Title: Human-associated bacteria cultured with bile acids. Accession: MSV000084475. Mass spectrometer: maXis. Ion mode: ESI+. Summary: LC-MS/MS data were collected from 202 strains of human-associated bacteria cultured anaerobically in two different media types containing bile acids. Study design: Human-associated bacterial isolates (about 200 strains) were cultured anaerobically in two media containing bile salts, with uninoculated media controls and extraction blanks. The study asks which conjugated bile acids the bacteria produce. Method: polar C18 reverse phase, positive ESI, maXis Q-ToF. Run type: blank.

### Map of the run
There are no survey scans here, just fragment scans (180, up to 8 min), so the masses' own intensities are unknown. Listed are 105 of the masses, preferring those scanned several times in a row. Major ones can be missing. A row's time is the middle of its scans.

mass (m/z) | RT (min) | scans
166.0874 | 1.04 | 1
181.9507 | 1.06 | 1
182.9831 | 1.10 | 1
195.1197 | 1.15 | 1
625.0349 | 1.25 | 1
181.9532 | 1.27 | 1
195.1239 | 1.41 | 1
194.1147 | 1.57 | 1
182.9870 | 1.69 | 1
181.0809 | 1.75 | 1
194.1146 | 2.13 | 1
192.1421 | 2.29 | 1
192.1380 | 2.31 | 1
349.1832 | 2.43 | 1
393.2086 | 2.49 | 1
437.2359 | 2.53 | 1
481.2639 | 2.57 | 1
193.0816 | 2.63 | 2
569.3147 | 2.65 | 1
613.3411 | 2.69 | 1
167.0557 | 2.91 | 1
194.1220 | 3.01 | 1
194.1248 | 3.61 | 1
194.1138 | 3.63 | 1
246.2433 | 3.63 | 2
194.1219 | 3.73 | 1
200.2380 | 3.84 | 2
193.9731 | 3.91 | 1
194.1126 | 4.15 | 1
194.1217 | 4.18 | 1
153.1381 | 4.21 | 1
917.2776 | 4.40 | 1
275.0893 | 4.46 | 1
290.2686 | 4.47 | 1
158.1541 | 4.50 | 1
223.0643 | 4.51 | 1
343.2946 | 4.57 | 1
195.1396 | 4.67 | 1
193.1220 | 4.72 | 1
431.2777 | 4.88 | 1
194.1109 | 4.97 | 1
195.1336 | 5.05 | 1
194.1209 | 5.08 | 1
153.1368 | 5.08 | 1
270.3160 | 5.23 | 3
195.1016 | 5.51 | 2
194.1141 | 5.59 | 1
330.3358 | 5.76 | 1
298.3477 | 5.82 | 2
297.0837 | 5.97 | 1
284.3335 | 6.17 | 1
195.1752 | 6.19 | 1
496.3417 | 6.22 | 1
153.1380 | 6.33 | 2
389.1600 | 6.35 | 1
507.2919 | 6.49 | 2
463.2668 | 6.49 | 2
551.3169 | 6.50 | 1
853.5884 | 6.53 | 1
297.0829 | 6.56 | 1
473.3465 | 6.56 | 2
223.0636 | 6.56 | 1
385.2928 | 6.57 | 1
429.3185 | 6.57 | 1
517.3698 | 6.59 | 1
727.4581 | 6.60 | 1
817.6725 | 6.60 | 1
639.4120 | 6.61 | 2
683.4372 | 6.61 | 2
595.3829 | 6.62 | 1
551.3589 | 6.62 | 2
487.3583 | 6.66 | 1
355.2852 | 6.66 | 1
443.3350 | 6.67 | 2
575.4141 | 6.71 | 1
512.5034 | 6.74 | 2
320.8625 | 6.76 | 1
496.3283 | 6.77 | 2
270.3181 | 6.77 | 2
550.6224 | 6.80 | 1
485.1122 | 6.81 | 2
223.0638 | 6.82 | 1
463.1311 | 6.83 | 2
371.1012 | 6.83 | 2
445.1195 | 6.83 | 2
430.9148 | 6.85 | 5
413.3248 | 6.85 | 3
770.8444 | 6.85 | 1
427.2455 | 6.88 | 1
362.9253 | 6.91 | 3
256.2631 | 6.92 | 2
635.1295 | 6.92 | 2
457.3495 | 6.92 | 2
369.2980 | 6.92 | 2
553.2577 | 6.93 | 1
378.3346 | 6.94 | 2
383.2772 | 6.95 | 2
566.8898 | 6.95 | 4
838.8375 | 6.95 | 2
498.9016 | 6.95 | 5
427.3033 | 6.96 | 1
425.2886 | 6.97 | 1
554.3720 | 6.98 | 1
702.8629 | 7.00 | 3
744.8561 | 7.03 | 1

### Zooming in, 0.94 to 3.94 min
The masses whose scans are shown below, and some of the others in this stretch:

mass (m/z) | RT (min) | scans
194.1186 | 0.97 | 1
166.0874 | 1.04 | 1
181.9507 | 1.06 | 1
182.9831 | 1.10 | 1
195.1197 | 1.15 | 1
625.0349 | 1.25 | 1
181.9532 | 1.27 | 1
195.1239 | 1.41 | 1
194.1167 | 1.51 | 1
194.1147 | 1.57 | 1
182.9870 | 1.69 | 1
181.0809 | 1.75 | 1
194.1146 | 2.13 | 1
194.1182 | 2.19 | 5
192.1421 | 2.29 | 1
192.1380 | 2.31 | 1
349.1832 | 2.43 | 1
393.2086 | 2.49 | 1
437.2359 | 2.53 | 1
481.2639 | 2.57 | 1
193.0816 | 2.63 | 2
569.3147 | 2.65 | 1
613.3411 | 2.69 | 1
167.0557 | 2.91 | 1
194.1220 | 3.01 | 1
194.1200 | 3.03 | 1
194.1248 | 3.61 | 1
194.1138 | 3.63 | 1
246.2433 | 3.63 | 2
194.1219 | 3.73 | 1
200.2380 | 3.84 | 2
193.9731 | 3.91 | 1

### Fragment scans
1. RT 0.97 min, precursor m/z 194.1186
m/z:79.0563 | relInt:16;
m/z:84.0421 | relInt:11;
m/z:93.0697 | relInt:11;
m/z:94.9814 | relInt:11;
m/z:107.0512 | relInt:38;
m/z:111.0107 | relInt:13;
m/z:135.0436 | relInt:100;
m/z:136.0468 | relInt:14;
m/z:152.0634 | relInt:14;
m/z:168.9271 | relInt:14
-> The ion is C11H16NO2+. This scan alone may not settle the call. Some main peaks are unassigned, so the spectrum may be mixed.

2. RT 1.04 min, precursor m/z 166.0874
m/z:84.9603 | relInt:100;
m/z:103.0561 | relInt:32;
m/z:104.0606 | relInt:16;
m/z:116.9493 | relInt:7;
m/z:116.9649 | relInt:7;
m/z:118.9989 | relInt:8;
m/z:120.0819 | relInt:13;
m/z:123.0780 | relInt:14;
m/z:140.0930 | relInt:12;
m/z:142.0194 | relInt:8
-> Best ion formula, uncertain: C9H12NO2+. This scan alone may not settle the call. Some main peaks are unassigned, so the spectrum may be mixed.

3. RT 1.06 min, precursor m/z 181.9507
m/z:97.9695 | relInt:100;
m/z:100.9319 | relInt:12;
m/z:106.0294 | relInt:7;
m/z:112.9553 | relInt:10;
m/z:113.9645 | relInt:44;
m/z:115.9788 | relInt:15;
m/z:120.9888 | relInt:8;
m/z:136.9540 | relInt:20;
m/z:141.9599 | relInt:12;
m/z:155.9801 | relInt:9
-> Likely inorganic or metal-containing ion.

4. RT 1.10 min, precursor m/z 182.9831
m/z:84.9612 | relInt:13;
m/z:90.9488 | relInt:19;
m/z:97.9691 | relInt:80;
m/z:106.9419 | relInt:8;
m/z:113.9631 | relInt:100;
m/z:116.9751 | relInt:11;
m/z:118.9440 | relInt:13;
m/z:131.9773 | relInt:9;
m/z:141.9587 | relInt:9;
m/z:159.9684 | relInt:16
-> Likely inorganic or metal-containing ion.

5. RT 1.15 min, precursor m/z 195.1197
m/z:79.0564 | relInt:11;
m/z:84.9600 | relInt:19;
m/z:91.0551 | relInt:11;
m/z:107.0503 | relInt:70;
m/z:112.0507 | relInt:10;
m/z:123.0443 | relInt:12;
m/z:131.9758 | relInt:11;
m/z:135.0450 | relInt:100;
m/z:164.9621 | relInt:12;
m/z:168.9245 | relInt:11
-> Best ion formula, uncertain: C11H16NO2+. The selected precursor is its M+1 isotope peak.

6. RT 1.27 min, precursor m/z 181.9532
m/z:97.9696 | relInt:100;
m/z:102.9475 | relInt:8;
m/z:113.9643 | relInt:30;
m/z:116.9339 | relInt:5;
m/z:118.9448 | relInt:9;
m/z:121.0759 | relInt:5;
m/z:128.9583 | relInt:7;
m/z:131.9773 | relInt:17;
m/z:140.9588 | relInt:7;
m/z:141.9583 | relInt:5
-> Likely inorganic or metal-containing ion.

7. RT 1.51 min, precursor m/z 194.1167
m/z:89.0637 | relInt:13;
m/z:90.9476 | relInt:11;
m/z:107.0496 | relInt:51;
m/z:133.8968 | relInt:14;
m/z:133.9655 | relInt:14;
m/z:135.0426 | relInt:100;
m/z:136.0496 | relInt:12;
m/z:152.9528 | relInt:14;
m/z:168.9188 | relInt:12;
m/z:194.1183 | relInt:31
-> The ion is C11H16NO2+. This scan alone may not settle the call.

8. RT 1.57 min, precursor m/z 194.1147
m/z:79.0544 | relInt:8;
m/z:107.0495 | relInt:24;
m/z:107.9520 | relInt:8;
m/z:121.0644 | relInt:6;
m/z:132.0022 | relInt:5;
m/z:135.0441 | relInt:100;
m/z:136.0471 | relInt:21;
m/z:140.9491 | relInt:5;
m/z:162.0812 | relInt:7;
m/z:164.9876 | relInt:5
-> No confident formula. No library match.

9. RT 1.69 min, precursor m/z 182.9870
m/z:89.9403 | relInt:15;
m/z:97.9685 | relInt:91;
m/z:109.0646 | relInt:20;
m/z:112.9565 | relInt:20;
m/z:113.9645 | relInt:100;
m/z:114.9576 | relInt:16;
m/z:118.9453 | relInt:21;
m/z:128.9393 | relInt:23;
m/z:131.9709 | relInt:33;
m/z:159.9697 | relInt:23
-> Likely inorganic or metal-containing ion.

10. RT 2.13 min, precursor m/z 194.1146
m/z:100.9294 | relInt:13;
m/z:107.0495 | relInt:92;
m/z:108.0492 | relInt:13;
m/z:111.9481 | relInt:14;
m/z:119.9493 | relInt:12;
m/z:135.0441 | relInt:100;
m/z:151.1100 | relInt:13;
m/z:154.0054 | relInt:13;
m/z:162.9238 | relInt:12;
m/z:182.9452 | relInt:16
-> No confident formula. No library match.

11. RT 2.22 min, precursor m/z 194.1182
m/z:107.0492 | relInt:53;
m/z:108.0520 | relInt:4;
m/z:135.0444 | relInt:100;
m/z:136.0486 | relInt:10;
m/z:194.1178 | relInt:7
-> The ion is C11H16NO2+. This scan alone may not settle the call.
Fragment ions: 194.1178 C11H16NO2+ (precursor); 135.0444 C8H7O2+ (C3H9N lost); 107.0492 C7H7O+ (C4H9NO lost)

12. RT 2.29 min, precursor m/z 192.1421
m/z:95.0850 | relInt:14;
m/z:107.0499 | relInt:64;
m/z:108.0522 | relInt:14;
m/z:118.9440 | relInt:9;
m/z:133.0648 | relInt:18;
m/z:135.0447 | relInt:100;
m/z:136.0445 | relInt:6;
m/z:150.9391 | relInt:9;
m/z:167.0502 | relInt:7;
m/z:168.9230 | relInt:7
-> No confident formula. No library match.

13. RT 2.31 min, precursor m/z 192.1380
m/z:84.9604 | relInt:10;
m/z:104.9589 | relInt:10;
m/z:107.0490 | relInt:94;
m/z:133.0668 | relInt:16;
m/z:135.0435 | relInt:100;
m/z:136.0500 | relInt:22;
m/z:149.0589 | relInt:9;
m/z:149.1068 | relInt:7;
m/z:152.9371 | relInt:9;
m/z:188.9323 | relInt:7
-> The ion is C12H18NO+. This scan alone may not settle the call. Some main peaks are unassigned, so the spectrum may be mixed.

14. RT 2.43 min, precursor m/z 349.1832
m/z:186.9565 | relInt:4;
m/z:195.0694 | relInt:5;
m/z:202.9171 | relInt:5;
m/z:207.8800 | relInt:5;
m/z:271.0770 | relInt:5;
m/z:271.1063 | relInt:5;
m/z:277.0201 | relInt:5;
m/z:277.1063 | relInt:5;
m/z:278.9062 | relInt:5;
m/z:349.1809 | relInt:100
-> Best ion formula, uncertain: C18H23F2N4O+. This scan alone may not settle the call.

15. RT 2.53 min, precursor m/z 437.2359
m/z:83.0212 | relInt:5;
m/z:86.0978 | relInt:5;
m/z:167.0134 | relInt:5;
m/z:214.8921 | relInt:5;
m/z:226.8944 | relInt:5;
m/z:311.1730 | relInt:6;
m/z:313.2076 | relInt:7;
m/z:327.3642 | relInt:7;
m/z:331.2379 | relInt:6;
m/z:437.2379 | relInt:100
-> Best ion formula, uncertain: C19H34N4NaO6+. Another ion of the same compound would help confirm this.

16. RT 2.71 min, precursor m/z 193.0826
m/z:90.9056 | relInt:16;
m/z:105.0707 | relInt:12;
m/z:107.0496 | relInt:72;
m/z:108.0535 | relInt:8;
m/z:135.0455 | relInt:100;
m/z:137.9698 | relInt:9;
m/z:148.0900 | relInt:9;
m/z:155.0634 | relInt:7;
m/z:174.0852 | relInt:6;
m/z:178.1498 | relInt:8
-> No confident formula. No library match.

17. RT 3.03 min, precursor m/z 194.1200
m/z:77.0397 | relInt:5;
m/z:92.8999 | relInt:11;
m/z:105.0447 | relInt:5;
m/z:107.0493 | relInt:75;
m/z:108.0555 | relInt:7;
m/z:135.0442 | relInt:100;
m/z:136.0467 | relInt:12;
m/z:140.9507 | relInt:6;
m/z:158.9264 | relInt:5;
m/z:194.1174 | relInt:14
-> No confident formula. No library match.

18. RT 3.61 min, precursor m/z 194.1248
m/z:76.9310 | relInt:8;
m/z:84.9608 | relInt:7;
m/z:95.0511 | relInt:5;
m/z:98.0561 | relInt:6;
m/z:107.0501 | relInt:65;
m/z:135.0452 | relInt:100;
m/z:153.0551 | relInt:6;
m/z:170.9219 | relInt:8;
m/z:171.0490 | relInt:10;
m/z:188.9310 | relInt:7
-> No confident formula. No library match.

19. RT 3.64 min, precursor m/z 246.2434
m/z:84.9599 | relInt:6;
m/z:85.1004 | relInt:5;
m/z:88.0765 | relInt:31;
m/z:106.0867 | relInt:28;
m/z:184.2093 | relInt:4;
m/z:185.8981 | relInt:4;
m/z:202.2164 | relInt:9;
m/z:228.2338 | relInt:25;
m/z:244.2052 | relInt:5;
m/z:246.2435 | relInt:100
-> The ion is C14H32NO2+. This scan alone may not settle the call.

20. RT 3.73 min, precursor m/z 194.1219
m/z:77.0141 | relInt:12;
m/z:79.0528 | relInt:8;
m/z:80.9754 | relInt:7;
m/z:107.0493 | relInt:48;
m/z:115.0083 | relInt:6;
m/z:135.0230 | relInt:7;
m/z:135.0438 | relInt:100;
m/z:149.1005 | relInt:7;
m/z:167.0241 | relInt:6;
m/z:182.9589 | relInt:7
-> No confident formula. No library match.

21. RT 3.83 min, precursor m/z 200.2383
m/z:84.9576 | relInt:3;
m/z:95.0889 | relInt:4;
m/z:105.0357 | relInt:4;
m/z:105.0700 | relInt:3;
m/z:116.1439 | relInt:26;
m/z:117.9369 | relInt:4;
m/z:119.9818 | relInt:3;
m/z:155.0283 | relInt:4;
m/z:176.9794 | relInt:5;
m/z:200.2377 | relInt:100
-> The ion is C13H30N+. This scan alone may not settle the call.

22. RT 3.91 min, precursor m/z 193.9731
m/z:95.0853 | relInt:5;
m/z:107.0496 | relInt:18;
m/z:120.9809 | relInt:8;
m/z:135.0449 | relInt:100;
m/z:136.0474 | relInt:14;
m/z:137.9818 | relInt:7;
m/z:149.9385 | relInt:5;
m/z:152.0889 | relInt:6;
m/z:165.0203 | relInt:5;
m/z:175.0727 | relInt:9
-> No confident formula. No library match.

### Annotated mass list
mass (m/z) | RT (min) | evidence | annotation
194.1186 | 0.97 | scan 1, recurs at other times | probably C11H16NO2+ (the spectrum may be mixed) (perhaps background, or a peak's tail)
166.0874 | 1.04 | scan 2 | tentatively C9H12NO2+ (the spectrum may be mixed)
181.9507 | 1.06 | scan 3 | probably an inorganic or metal-containing ion
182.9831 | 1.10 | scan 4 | probably an inorganic or metal-containing ion
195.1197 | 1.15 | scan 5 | perhaps an isotope peak of C11H16NO2+
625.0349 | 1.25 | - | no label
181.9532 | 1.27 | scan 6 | probably an inorganic or metal-containing ion
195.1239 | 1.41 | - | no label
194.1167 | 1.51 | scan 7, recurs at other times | probably C11H16NO2+ (perhaps background, or a peak's tail)
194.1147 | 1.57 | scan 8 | no label
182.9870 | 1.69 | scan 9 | probably an inorganic or metal-containing ion
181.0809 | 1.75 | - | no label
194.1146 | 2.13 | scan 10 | no label
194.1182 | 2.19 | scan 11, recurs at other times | probably C11H16NO2+ (perhaps background, or a peak's tail)
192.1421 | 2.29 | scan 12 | no label
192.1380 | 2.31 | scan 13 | probably C12H18NO+ (the spectrum may be mixed)
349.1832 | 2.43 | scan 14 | tentatively C18H23F2N4O+
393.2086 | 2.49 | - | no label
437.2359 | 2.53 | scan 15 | tentatively C19H34N4NaO6+
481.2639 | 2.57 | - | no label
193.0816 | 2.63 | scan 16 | no label
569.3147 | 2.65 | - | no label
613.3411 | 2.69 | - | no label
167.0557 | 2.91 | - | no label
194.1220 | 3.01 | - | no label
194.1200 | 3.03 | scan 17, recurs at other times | no label (perhaps background, or a peak's tail)
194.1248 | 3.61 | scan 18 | no label
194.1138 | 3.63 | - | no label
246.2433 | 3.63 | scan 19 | probably C14H32NO2+
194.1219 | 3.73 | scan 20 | no label
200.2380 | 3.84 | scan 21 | probably C13H30N+
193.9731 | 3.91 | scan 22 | no label